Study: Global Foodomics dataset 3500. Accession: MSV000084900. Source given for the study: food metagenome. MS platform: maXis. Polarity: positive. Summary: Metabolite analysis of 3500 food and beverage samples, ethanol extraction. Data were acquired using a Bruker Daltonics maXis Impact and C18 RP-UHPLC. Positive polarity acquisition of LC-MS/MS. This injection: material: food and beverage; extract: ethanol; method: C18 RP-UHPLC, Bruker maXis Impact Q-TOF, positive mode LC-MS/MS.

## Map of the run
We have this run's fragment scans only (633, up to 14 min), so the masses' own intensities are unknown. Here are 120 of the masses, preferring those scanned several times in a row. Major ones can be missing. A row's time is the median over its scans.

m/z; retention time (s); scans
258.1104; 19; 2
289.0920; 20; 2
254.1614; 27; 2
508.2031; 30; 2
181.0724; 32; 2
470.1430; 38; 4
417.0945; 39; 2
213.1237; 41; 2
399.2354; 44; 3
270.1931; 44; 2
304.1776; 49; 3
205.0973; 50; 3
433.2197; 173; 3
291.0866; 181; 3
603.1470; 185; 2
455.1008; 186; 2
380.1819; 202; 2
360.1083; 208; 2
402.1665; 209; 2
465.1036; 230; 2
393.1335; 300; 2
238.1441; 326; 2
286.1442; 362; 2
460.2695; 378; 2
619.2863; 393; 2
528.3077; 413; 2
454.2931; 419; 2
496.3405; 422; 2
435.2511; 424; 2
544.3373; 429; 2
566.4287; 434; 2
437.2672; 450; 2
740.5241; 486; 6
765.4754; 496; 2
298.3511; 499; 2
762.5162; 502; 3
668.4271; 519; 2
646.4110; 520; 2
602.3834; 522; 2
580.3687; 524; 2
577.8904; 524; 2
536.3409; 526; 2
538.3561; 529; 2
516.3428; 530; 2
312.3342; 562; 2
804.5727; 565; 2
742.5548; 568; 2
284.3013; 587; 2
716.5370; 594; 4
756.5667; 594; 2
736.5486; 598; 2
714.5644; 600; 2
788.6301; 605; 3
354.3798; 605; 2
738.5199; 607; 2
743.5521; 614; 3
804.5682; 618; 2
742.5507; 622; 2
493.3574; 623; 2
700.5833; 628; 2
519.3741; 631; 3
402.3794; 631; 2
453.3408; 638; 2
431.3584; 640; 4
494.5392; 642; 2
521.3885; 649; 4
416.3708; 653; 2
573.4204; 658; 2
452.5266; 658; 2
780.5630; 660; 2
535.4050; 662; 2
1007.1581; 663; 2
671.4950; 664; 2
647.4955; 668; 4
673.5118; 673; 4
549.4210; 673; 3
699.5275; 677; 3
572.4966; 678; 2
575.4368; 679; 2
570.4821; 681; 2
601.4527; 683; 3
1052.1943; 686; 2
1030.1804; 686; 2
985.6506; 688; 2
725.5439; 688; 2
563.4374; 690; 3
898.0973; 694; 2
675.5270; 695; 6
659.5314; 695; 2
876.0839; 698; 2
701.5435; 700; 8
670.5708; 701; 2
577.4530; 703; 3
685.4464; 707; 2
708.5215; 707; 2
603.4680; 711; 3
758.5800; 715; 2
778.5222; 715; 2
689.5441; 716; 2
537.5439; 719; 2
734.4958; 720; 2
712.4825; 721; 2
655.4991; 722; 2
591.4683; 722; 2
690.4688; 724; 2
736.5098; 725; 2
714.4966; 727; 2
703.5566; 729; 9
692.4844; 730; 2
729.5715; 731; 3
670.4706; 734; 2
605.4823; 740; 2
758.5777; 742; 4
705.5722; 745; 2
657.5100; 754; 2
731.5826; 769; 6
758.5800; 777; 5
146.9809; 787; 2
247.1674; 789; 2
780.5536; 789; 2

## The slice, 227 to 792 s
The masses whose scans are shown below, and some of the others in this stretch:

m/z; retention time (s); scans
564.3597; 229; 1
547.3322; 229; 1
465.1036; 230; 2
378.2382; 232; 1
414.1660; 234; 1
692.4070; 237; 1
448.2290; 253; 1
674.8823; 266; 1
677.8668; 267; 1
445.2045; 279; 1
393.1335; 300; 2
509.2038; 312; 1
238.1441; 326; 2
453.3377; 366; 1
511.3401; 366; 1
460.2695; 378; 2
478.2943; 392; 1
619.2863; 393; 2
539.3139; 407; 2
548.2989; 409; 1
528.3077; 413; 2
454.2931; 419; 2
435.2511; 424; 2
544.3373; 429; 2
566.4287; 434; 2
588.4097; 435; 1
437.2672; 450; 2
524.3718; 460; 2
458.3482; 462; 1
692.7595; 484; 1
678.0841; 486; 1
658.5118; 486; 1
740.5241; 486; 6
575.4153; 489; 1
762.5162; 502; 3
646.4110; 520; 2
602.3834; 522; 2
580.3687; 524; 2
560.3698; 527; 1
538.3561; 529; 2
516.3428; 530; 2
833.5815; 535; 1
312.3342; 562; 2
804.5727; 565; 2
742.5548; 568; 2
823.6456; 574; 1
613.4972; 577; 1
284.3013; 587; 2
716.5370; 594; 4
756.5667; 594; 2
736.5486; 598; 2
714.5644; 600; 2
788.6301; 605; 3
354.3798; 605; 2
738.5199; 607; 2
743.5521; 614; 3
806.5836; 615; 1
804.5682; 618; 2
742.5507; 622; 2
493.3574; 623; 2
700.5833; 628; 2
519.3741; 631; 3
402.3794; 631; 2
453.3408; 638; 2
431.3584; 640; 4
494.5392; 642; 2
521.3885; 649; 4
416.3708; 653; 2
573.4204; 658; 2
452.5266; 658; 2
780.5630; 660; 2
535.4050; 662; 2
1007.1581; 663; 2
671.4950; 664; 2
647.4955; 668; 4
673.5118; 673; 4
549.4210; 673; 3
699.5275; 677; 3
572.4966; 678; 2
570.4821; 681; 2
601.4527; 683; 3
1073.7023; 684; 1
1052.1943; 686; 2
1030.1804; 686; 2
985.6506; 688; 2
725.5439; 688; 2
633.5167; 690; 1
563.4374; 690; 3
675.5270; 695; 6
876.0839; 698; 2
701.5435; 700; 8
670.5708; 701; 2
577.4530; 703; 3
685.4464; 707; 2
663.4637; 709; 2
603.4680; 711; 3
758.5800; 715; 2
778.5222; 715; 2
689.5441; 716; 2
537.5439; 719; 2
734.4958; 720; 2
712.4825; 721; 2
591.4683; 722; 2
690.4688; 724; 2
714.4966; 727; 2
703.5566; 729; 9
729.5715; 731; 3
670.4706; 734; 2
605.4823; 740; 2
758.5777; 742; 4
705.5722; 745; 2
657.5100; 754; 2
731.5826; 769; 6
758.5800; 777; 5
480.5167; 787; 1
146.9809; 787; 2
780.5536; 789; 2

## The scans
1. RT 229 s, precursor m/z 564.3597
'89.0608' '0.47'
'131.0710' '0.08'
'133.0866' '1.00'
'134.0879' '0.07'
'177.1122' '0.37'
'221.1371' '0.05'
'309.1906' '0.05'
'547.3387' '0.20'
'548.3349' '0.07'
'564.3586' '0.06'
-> Level 3: C24H50O13 | [M+NH4]+ | dodecaethylene glycol or isomer | OCCOCCOCCOCCOCCOCCOCCOCCOCCOCCOCCOCCO. Class: Organic oxygen compounds > Organooxygen compounds.
Peak formulas, by exact mass:
- m/z 89.0608 C4H9O2+
- m/z 131.0710 C6H11O3+
- m/z 133.0866 C6H13O3+
- m/z 177.1122 C8H17O4+
- m/z 309.1906 C14H29O7+
- m/z 564.3586 C24H54NO13+ precursor

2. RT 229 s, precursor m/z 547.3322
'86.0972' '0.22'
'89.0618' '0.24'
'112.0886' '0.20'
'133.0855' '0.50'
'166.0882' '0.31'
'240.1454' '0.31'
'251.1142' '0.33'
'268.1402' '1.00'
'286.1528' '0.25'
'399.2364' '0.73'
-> Appears at about the same time as scan 1, and together they fit one molecule, C24H50O13, as [M+NH4]+ there and [M+H]+ here. Going by this scan only: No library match. Formula: undetermined. Small ions: 86.0972 C5H12N+. Often a marker: 86.0972 (leucine or isoleucine immonium); isomers are possible.

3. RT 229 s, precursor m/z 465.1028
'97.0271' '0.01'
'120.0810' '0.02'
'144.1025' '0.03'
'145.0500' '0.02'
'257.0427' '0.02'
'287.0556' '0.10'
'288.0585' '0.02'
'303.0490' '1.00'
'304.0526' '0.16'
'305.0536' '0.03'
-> Composition C21H21O12+; not identified further. This scan alone may not settle the call.

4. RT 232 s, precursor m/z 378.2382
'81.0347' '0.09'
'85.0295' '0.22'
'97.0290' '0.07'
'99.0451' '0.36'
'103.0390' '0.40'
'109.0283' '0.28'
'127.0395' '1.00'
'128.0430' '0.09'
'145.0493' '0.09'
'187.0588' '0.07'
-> Ion formula probably C20H32N3O4+. Estimated probability 0.61.
Peak formulas, by exact mass:
- m/z 81.0347 C5H5O+
- m/z 85.0295 C4H5O2+
- m/z 97.0290 C5H5O2+
- m/z 99.0451 C5H7O2+
- m/z 103.0390 C4H7O3+
- m/z 109.0283 C6H5O2+
- m/z 127.0395 C6H7O3+
- m/z 145.0493 C6H9O4+

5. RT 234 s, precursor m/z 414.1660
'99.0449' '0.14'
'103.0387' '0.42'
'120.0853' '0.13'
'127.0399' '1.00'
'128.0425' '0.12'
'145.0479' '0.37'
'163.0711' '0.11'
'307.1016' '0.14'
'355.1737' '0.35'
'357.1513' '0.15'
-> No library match. Formula: undetermined. Small ions: 127.0399 C6H7O3+, 103.0387 C4H7O3+, 99.0449 C5H7O2+.

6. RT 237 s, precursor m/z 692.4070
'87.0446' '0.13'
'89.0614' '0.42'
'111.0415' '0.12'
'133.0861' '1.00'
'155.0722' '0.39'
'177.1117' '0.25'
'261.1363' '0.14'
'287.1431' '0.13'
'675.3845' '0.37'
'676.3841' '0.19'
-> Likely formula C30H58O16 ([M+NH4]+, ion C30H62NO16+). This scan alone may not settle the call. Estimated probability 0.86.
Candidates for C30H58O16 [M+NH4]+, with the chance of each:
- O=C(O)CCCCC(=O)OCCOCCOCCOCCOCCOCCOCCOCCOCCOCCOCCOCCO 13%
- O=C(CCCCC(=O)OCCOCCOCCOCCOCCOCCO)OCCOCCOCCOCCOCCOCCO (in silico) 6%
- O=C(CCCCC(=O)OCCOCCOCCOCCOCCOCCOCCO)OCCOCCOCCOCCOCCO (in silico) 3%
- none of these 78%
Peak formulas, by exact mass:
- m/z 87.0446 C4H7O2+
- m/z 133.0861 C6H13O3+
- m/z 261.1363 C15H19NO3+•
- m/z 287.1431 C21H19O+
- m/z 675.3845 C30H59O16+ (NH3 lost)

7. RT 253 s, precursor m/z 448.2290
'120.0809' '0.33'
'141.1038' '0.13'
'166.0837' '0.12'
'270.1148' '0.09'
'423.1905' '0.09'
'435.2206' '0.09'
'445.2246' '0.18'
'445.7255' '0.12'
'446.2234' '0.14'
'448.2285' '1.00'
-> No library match. Formula: undetermined. Small ions: 120.0809 C8H10N+. Often a marker: 120.0809 (phenylalanine immonium); isomers are possible.

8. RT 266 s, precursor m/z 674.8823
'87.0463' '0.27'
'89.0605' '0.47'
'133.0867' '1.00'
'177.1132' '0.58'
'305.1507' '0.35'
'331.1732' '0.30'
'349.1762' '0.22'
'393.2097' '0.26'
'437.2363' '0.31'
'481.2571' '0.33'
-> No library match. Formula: undetermined. Small ions: 133.0867 C6H13O3+, 89.0605 C4H9O2+. Often a marker: 133.0867 (polyethylene glycol unit), 89.0605 (polyethylene glycol unit); isomers are possible.

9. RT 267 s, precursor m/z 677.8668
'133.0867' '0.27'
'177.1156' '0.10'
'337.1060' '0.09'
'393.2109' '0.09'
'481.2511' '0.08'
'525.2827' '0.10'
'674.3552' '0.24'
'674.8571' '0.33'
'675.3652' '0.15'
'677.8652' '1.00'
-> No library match. Formula: undetermined. Small ions: 133.0867 C6H13O3+. Often a marker: 133.0867 (polyethylene glycol unit); isomers are possible.

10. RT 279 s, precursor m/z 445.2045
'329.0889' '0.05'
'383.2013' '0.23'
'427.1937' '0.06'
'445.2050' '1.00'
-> Composition C19H34NaO10+; not identified further. This scan alone may not settle the call.

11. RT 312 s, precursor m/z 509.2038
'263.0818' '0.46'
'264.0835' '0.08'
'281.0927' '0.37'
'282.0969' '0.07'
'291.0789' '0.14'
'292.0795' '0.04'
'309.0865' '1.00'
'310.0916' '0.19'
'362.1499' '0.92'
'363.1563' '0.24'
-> Likely formula C26H28N4O7 ([M+H]+, ion C26H29N4O7+). Estimated probability 0.82.
Candidates for C26H28N4O7 [M+H]+, with the chance of each:
- CC(C)C(NC(=O)CN1C(=O)c2ccccc2N2C(=O)c3ccccc3C12)C(=O)NC(C(=O)O)C(C)O (in silico) 11%
- CC(C)C(NC(=O)c1cc2c([nH]c3ccccc32)c(-c2ccc(CO)o2)n1)C(=O)NC(C(=O)O)C(C)O (in silico) 3%
- none of these 86%
Peak formulas, by exact mass:
- m/z 263.0818 C16H11N2O2+
- m/z 281.0927 C16H13N2O3+
- m/z 291.0789 C17H11N2O3+
- m/z 309.0865 C14H15NO7+•
- m/z 362.1499 C21H20N3O3+

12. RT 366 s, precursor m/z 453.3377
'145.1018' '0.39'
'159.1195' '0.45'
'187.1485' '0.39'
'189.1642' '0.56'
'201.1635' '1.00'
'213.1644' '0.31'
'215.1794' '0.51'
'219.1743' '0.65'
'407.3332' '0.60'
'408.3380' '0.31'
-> Composition C30H45O3+; not identified further. Estimated probability 1.00. Likely class: Prenol lipids.
Peak formulas, by exact mass:
- m/z 145.1018 C11H13+
- m/z 187.1485 C14H19+
- m/z 189.1642 C14H21+
- m/z 213.1644 C16H21+
- m/z 215.1794 C16H23+
- m/z 219.1743 C15H23O+
- m/z 407.3332 C29H43O+ (CH2O2 lost)

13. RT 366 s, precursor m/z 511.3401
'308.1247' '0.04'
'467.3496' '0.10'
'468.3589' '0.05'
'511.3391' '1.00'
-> Likely formula C30H48O5 ([M+Na]+, ion C30H48NaO5+). Estimated probability 0.93. Likely class: Prenol lipids. This scan alone may not settle the call.
Candidates for C30H48O5 [M+Na]+, with the chance of each:
- Asiatic Acid, CC1CCC2(C(=O)O)CCC3(C)C(=CCC4C5(C)CC(O)C(O)C(C)(CO)C5CCC43C)C2C1C 21%
- euscaphic acid, CC1CCC2(C(=O)O)CCC3(C)C(=CCC4C5(C)CC(O)C(O)C(C)(C)C5CCC43C)C2C1(C)O 17%
- bayogenin, CC1(C)CCC2(C(=O)O)CCC3(C)C(=CCC4C5(C)CC(O)C(O)C(C)(CO)C5CCC43C)C2C1 11%
- uncaric acid, CC1CCC2(C(=O)O)CCC3(C)C(=CCC4C5(C)CCC(O)C(C)(C)C5C(O)CC43C)C2C1(C)O 10%
- arjunic acid, CC1(C)CCC2(C(=O)O)CCC3(C)C(=CCC4C5(C)CC(O)C(O)C(C)(C)C5CCC43C)C2C1O 9%
- none of these 32%
Peak formulas, by exact mass:
- m/z 467.3496 C29H48NaO3+ (CO2 lost)
- m/z 511.3391 C30H48NaO5+ precursor

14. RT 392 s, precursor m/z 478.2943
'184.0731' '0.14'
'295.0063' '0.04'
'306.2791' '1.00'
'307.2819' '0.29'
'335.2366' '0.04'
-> Tentatively GP-NAE 18:2, CCCCCC=CCC=CCCCCCCCC(=O)NCCOP(=O)(O)OCC(O)CO or a related isomer (C23H44NO7P, [M+H]+). Estimated probability 0.58. Likely class: Glycerophospholipids.
Peak formulas, by exact mass:
- m/z 306.2791 C20H36NO+

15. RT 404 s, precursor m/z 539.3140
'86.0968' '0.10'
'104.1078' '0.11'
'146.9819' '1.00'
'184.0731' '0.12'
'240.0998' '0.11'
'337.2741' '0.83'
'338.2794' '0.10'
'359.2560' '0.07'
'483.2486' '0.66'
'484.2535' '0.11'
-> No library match. Formula: undetermined. Small ions: 104.1078 C5H14NO+, 86.0968 C5H12N+.

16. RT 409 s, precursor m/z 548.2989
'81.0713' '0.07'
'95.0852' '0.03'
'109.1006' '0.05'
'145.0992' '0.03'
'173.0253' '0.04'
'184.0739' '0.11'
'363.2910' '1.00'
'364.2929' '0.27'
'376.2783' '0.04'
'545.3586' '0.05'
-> Tentatively the lipid LPS 20:3 (C26H46NO9P, [M+H]+). This scan alone may not settle the call. Estimated probability 0.63.
Peak formulas, by exact mass:
- m/z 184.0739 C5H15NO4P+
- m/z 363.2910 C23H39O3+

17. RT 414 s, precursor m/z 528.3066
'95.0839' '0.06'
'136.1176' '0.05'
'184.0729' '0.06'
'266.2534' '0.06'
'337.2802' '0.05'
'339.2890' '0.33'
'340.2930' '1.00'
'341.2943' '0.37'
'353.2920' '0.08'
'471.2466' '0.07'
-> Ion formula probably C27H47NO7P+. This scan alone may not settle the call.

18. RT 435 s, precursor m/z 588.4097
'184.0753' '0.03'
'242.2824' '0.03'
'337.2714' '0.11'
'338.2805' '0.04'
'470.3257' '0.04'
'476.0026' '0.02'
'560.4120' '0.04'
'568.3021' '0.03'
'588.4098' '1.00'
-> Tentatively Viscumamide, CCC(C)C1NC(=O)C(CC(C)C)NC(=O)C(C(C)CC)NC(=O)C(CC(C)C)NC(=O)C(CC(C)C)NC1=O or a related isomer (C30H55N5O5, [M+Na]+). Estimated probability 0.51. Likely class: Carboxylic acids and derivatives. Another ion of the same compound would help confirm this.
Peak formulas, by exact mass:
- m/z 184.0753 C10H8N4+•
- m/z 588.4098 C30H55N5NaO5+ precursor

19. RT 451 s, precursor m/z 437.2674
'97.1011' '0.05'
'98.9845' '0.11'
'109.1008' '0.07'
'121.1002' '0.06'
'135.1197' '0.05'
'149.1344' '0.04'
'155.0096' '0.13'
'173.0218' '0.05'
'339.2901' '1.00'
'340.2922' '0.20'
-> [M+H]+ of C21H41O7P. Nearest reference: LPA 18:1; the fit is partial. (lysophosphatidic acid).
Peak formulas, by exact mass:
- m/z 97.1011 C7H13+
- m/z 98.9845 H4O4P+
- m/z 109.1008 C8H13+
- m/z 173.0218 C3H10O6P+
- m/z 339.2901 C21H39O3+ (H3PO4 lost)

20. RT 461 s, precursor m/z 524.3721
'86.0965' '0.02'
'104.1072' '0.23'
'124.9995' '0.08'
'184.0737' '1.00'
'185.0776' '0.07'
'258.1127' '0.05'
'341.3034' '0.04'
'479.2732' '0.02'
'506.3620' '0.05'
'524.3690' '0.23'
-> Level 3: LPC 18:0 | C26H54NO7P | [M+H]+.
Peak formulas, by exact mass:
- m/z 104.1072 C5H14NO+
- m/z 124.9995 C2H6O4P+
- m/z 184.0737 C5H15NO4P+
- m/z 506.3620 C26H53NO6P+ (H2O lost)
- m/z 524.3690 C26H55NO7P+ precursor

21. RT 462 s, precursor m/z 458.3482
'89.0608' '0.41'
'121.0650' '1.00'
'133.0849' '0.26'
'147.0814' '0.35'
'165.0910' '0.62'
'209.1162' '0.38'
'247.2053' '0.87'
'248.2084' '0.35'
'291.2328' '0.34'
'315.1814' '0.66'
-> Tentatively CCCCCCC(C)(C)c1ccc(OCCOCCOCCOCCOCCO)cc1 or a related isomer (C25H44O6, [M+NH4]+). Estimated probability 0.52. Likely class: Benzene and substituted derivatives.
Candidates for C25H44O6 [M+NH4]+, with the chance of each:
- CCCCCCC(C)(C)c1ccc(OCCOCCOCCOCCOCCO)cc1 43%
- CCCCCCCCCc1ccc(OCCOCCOCCOCCOCCO)cc1 11%
- CCCCCC(C)(CC)c1ccc(OCCOCCOCCOCCOCCO)cc1 4%
- CCC(C)CCC(CC)c1ccc(OCCOCCOCCOCCOCCO)cc1 4%
- none of these 38%
Peak formulas, by exact mass:
- m/z 121.0650 C8H9O+
- m/z 147.0814 C10H11O+
- m/z 165.0910 C10H13O2+
- m/z 247.2053 C17H27O+
- m/z 315.1814 C16H27O6+

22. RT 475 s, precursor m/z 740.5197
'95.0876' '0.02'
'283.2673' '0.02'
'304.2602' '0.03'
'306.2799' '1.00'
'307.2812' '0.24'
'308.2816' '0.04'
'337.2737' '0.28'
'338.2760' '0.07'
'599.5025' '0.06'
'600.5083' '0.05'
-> LNAPE 18:2/N-18:2, CCCCCC=CCC=CCCCCCCCC(=O)NCCOP(=O)(O)OCC(O)COC(=O)CCCCCCCC=CCC=CCCCCC or a close isomer (C41H74NO8P, [M+H]+). Estimated probability 0.97. Likely class: Glycerophospholipids.
Candidates for C41H74NO8P [M+H]+, with the chance of each:
- LNAPE 18:2/N-18:2, CCCCCC=CCC=CCCCCCCCC(=O)NCCOP(=O)(O)OCC(O)COC(=O)CCCCCCCC=CCC=CCCCCC 37%
- none of these 63%
Peak formulas, by exact mass:
- m/z 306.2799 C20H36NO+
- m/z 337.2737 C21H37O3+

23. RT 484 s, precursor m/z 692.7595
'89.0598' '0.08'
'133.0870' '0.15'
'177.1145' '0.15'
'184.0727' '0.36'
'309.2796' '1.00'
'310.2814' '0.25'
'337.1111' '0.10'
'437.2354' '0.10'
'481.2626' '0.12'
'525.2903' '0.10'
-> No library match. Formula: undetermined. Small ions: 133.0870 C6H13O3+, 89.0598 C4H9O2+.

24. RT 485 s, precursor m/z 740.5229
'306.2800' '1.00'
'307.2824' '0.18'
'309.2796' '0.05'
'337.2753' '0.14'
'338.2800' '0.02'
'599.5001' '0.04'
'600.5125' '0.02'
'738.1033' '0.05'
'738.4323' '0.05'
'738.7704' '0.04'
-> LNAPE 18:2/N-18:2, CCCCCC=CCC=CCCCCCCCC(=O)NCCOP(=O)(O)OCC(O)COC(=O)CCCCCCCC=CCC=CCCCCC or a close isomer (C41H74NO8P, [M+H]+). Estimated probability 0.96. Likely class: Glycerophospholipids.
Candidates for C41H74NO8P [M+H]+, with the chance of each:
- LNAPE 18:2/N-18:2, CCCCCC=CCC=CCCCCCCCC(=O)NCCOP(=O)(O)OCC(O)COC(=O)CCCCCCCC=CCC=CCCCCC 36%
- none of these 64%
Peak formulas, by exact mass:
- m/z 306.2800 C20H36NO+
- m/z 309.2796 C20H37O2+
- m/z 337.2753 C21H37O3+

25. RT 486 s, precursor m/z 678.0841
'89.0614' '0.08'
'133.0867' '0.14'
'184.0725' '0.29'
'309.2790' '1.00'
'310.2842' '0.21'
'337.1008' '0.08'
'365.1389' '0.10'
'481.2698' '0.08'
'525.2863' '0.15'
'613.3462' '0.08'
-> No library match. Formula: undetermined. Small ions: 133.0867 C6H13O3+.

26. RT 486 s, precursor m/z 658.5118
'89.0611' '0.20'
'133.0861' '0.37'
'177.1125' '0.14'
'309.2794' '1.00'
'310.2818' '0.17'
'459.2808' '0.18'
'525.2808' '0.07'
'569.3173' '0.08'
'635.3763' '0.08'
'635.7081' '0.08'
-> Ion formula probably C33H72NO11+. Estimated probability 0.58.
Candidates for C33H68O11 [M+NH4]+, with the chance of each:
- CCCCCCCCCCCC(C)OCCOCCOCCOCCOCCOCCOCCOCCOCCOCCO 23%
- C13-Alcohol-10-ethoxylate, CCCCCCCCCCCCCOCCOCCOCCOCCOCCOCCOCCOCCOCCOCCO 12%
- none of these 65%
Peak formulas, by exact mass:
- m/z 133.0861 C6H13O3+
- m/z 177.1125 C8H17O4+
- m/z 309.2794 C20H37O2+
- m/z 459.2808 C20H43O11+

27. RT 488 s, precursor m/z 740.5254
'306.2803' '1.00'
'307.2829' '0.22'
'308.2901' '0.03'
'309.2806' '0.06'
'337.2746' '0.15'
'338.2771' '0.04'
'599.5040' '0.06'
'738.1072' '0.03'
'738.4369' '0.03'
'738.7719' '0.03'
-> LNAPE 18:2/N-18:2, CCCCCC=CCC=CCCCCCCCC(=O)NCCOP(=O)(O)OCC(O)COC(=O)CCCCCCCC=CCC=CCCCCC or a close isomer (C41H74NO8P, [M+H]+). Estimated probability 0.96. Likely class: Glycerophospholipids.
Candidates for C41H74NO8P [M+H]+, with the chance of each:
- LNAPE 18:2/N-18:2, CCCCCC=CCC=CCCCCCCCC(=O)NCCOP(=O)(O)OCC(O)COC(=O)CCCCCCCC=CCC=CCCCCC 36%
- none of these 64%
Peak formulas, by exact mass:
- m/z 306.2803 C20H36NO+
- m/z 309.2806 C20H37O2+
- m/z 337.2746 C21H37O3+
- m/z 599.5040 C39H67O4+

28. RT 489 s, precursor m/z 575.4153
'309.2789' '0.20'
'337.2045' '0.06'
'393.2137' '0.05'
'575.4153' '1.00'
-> Ion formula probably C35H59O4S+. This scan alone may not settle the call. Estimated probability 0.77.
Peak formulas, by exact mass:
- m/z 309.2789 C20H37O2+
- m/z 575.4153 C35H59O4S+ precursor

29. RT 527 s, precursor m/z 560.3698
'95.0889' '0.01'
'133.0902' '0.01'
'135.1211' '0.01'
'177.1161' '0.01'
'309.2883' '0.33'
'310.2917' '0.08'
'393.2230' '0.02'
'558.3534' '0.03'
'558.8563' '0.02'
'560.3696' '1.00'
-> Ion formula probably C27H56NNaO7P+. Another ion of the same compound would help confirm this.

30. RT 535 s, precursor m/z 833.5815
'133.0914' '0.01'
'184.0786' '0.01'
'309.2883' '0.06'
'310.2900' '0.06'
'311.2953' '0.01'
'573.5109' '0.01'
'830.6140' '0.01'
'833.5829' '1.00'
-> Ion formula probably C47H82N2O8P+. Another ion of the same compound would help confirm this.

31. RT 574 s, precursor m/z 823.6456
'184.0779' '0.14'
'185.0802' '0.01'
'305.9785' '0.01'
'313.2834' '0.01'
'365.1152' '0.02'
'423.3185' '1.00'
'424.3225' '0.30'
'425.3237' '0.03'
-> Ion formula probably C48H89NO7P+. What was isolated is the M+1 isotope of that ion. Estimated probability 0.70.

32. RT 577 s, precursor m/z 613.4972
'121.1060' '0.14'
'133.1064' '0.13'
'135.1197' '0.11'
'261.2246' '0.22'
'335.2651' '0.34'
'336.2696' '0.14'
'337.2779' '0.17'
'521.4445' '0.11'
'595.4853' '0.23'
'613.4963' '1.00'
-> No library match. Formula: undetermined.

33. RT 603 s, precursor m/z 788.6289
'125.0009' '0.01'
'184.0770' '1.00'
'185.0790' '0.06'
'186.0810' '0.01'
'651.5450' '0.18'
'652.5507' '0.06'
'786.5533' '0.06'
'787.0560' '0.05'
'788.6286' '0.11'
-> Tentatively the lipid SM 38:3;O3 (C43H83N2O7P, [M+NH4]+). Estimated probability 0.52.
Peak formulas, by exact mass:
- m/z 184.0770 C12H10NO+
- m/z 788.6286 C43H87N3O7P+ precursor

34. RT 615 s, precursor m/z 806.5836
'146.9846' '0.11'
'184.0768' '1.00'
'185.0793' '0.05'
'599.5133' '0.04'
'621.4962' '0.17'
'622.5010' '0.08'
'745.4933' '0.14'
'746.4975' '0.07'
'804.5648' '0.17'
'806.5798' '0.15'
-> Ion formula probably C45H86KNO6P+. Another ion of the same compound would help confirm this. Estimated probability 0.79.
Peak formulas, by exact mass:
- m/z 184.0768 C12H10NO+
- m/z 806.5798 C45H86KNO6P+ precursor

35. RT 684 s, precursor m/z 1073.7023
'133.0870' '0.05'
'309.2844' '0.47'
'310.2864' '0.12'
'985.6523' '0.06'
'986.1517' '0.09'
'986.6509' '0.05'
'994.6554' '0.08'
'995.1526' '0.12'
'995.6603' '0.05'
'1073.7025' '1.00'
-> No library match. Formula: undetermined. Losses from the precursor: C6H6 to 995.6603. Small ions: 133.0870 C6H13O3+.

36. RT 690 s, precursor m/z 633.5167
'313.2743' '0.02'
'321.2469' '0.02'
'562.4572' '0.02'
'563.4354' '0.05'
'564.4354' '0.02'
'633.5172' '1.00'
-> Ion formula probably C36H70N2NaO5+. Another ion of the same compound would help confirm this.

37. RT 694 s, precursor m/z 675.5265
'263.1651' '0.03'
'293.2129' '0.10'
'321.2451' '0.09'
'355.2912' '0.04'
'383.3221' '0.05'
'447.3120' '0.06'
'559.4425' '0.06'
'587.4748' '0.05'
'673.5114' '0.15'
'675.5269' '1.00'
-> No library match. Formula: undetermined.

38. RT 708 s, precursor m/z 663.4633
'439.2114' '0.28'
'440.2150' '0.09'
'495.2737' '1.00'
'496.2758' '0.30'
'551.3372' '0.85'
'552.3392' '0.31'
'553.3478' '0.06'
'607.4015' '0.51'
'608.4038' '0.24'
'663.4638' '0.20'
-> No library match. Candidate ion formulas, none certain: C42H63O6+ 0.34. Losses from the precursor: C4H8 to 607.4015.

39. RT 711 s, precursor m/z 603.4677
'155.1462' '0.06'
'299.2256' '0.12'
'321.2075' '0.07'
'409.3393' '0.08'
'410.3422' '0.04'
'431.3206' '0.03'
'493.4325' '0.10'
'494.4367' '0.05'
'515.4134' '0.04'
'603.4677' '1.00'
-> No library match. Formula: undetermined.

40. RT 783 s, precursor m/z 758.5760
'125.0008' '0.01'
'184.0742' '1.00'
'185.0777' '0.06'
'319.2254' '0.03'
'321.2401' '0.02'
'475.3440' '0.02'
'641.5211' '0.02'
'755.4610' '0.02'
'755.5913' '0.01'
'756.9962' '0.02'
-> Lipid PC 34:2 (C42H80NO8P, [M+H]+); chains and positions are not fixed. Estimated probability 0.97.
Peak formulas, by exact mass:
- m/z 184.0742 C5H15NO4P+

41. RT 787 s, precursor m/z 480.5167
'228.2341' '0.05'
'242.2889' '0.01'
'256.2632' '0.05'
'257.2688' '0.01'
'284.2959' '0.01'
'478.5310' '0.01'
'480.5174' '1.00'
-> Likely formula C32H65NO ([M+H]+, ion C32H66NO+). Estimated probability 0.97.
Candidates for C32H65NO [M+H]+, with the chance of each:
- N-octadecyltetradecanamide, CCCCCCCCCCCCCCCCCCNC(=O)CCCCCCCCCCCCC 28%
- N-hexadecylhexadecanamide, CCCCCCCCCCCCCCCCNC(=O)CCCCCCCCCCCCCCC 24%
- N-tetradecyloctadecanamide, CCCCCCCCCCCCCCCCCC(=O)NCCCCCCCCCCCCCC 7%
- none of these 41%
Peak formulas, by exact mass:
- m/z 228.2341 C14H30NO+
- m/z 256.2632 C16H34NO+
- m/z 284.2959 C18H38NO+
- m/z 480.5174 C32H66NO+ precursor

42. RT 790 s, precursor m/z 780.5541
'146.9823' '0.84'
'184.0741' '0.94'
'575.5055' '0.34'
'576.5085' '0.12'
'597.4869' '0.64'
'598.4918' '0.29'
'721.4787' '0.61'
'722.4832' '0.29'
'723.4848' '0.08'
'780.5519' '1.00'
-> Composition C42H80NNaO8P+; not identified further. Estimated probability 0.98. Likely class: Glycerophospholipids.
Peak formulas, by exact mass:
- m/z 146.9823 C2H5NaO4P+
- m/z 721.4787 C39H71NaO8P+ (C3H9N lost)
- m/z 780.5519 C42H80NNaO8P+ precursor

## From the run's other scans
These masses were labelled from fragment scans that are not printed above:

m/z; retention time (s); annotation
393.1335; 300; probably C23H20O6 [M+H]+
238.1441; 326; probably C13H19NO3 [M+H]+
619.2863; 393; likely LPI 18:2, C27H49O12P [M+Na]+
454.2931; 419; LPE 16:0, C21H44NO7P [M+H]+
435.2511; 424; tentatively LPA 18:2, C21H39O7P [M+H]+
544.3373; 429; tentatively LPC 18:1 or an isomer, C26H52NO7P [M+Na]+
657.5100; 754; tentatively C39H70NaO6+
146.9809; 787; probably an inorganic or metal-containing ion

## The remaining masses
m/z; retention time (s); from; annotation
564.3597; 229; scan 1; tentatively dodecaethylene glycol or an isomer, C24H50O13 [M+NH4]+, usually a lab contaminant
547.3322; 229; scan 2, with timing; probably [M+H]+ of the molecule that gives 564.3597 (tentatively dodecaethylene glycol or an isomer), usually a lab contaminant
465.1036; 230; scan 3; probably C21H21O12+
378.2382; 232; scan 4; tentatively C20H32N3O4+
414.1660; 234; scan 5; not assigned
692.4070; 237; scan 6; probably C30H58O16 [M+NH4]+
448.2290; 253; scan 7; not assigned
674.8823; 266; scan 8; not assigned
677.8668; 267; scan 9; not assigned
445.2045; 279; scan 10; probably C19H34NaO10+
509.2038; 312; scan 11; probably C26H28N4O7 [M+H]+
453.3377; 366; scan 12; C30H45O3+
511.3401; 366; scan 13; probably C30H48O5 [M+Na]+
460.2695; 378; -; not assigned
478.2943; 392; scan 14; tentatively GP-NAE 18:2 or an isomer, C23H44NO7P [M+H]+
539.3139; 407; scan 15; not assigned
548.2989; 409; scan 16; tentatively LPS 20:3, C26H46NO9P [M+H]+
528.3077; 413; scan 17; tentatively C27H47NO7P+
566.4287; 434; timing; probably [M+H]+ of the molecule that gives 588.4097 (tentatively Viscumamide or an isomer)
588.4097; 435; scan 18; tentatively Viscumamide or an isomer, C30H55N5O5 [M+Na]+
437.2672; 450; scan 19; tentatively LPA 18:1 or an isomer, C21H41O7P [M+H]+
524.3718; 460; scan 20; LPC 18:0, C26H54NO7P [M+H]+
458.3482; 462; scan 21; tentatively CCCCCCC(C)(C)c1ccc(OCCOCCOCCOCCOCCO)cc1 or an isomer, C25H44O6 [M+NH4]+, usually a lab contaminant
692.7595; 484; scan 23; not assigned
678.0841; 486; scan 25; not assigned
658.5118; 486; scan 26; tentatively C33H72NO11+
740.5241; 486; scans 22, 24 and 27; LNAPE 18:2/N-18:2 or an isomer, C41H74NO8P [M+H]+
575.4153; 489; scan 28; tentatively C35H59O4S+
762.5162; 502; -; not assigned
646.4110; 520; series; likely an ethoxylated polymer, in a series with steps of C2H4O
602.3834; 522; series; likely an ethoxylated polymer, in a series with steps of C2H4O
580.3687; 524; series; likely an ethoxylated polymer, in a series with steps of C2H4O
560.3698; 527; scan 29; tentatively C27H56NNaO7P+, in a PEG-type series, so probably a contaminant
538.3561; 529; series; likely an ethoxylated polymer, in a series with steps of C2H4O
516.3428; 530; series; likely an ethoxylated polymer, in a series with steps of C2H4O
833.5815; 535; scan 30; tentatively C47H82N2O8P+
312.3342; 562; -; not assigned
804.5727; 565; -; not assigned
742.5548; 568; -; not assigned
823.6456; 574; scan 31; perhaps an isotope peak of C48H89NO7P+
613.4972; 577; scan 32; not assigned
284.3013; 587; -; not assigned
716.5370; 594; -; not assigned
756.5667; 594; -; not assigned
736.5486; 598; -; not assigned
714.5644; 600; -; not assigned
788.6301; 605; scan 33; tentatively SM 38:3;O3, C43H83N2O7P [M+NH4]+
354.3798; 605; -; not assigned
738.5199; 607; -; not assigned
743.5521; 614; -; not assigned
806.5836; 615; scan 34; tentatively C45H86KNO6P+
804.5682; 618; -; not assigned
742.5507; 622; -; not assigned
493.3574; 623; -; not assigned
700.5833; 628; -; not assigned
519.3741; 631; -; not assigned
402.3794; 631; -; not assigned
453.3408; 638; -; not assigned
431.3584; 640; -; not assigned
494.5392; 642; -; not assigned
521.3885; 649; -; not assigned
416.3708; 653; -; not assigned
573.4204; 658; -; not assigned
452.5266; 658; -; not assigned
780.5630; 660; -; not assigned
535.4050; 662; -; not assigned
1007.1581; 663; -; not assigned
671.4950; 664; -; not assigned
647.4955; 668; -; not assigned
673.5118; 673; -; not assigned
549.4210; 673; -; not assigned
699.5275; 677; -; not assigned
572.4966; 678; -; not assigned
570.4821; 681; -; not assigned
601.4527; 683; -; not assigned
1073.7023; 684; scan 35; not assigned
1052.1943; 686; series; likely an ethoxylated polymer, in a series with steps of C2H4O
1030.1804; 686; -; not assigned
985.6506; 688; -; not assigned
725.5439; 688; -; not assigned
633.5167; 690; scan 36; tentatively C36H70N2NaO5+
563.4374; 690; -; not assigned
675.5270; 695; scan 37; not assigned
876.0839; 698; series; likely an ethoxylated polymer, in a series with steps of C2H4O
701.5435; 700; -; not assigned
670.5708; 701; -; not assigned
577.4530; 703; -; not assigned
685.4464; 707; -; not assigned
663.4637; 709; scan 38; not assigned
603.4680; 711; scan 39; not assigned
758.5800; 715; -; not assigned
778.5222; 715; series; likely an ethoxylated polymer, in a series with steps of C2H4O
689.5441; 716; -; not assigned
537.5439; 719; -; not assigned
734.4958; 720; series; likely an ethoxylated polymer, in a series with steps of C2H4O
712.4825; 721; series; likely an ethoxylated polymer, in a series with steps of C2H4O
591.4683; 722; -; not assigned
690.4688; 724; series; likely an ethoxylated polymer, in a series with steps of C2H4O
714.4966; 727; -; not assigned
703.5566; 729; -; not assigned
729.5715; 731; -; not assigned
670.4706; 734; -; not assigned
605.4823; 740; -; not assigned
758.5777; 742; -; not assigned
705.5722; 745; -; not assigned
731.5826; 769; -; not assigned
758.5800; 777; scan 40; PC 34:2, C42H80NO8P [M+H]+
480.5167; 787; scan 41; probably C32H65NO [M+H]+
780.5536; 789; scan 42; C42H80NNaO8P+

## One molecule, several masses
- At 229 s, 2 masses probably come from one molecule, tentatively dodecaethylene glycol or an isomer (C24H50O13), usually a lab contaminant: 564.3597 [M+NH4]+ and 547.3322 [M+H]+.
- At 435 s, 2 masses probably come from one molecule, tentatively Viscumamide or an isomer (C30H55N5O5): 588.4097 [M+Na]+ and 566.4287 [M+H]+.